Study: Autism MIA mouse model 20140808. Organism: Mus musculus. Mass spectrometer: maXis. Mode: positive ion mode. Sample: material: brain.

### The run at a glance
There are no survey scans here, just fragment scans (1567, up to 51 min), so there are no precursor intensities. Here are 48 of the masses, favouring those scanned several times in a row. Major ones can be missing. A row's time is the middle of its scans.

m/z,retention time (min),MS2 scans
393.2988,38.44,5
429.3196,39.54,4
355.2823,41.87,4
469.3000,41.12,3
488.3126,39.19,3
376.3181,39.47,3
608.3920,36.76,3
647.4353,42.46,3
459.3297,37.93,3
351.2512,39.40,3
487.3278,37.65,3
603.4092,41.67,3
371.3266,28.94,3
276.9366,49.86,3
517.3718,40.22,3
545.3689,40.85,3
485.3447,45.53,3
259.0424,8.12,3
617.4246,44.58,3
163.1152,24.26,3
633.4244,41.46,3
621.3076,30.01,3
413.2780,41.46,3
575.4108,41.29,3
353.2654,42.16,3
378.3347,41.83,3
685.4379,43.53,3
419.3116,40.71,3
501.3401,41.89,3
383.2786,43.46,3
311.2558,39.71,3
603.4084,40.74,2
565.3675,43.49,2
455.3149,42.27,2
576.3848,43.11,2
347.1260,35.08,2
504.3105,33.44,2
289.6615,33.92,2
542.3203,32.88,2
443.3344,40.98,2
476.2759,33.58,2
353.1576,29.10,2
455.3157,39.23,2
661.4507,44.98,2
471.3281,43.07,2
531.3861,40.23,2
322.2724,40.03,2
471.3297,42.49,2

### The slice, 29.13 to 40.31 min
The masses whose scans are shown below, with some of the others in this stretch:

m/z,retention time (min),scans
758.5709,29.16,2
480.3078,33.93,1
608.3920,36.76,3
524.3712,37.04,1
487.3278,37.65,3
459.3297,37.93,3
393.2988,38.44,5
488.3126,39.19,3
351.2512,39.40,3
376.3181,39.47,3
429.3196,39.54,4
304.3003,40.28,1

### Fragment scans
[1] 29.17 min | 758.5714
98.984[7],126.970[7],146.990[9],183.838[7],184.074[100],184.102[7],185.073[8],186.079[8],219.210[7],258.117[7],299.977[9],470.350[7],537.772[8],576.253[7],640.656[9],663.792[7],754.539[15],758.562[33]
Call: Likely formula C42H80NO8P ([M+H]+, ion C42H81NO8P+). Likely class: Glycerophospholipids.

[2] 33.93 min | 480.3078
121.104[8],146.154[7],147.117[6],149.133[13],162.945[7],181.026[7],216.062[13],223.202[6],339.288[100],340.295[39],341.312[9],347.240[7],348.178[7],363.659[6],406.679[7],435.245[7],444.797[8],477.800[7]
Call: Assigned ions: 339.288 C21H39O3+, 149.133 C11H17+. The ion is C23H47NO7P+.

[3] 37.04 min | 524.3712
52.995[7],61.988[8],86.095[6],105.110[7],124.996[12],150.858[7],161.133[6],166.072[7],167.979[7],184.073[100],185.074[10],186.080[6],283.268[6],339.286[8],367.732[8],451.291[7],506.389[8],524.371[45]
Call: The ion is C26H55NO7P+.

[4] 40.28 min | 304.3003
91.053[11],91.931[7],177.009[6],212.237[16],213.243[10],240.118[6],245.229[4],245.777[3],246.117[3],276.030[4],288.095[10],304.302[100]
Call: The ion is C21H38N+. Likely class: Benzene and substituted derivatives.

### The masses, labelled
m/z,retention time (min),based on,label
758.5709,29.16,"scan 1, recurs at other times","probably C42H80NO8P [M+H]+ (perhaps background, or a peak's tail)"
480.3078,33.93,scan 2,C23H47NO7P+
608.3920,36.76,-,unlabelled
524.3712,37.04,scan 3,C26H55NO7P+
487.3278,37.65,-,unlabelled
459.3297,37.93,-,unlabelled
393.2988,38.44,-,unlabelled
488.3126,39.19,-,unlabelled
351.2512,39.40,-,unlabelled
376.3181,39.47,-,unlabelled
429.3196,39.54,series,"likely a PEG-type polymer or detergent, in a series 44.026 Da apart in neutral mass"
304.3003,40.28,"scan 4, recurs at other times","C21H38N+ (perhaps background, or a peak's tail)"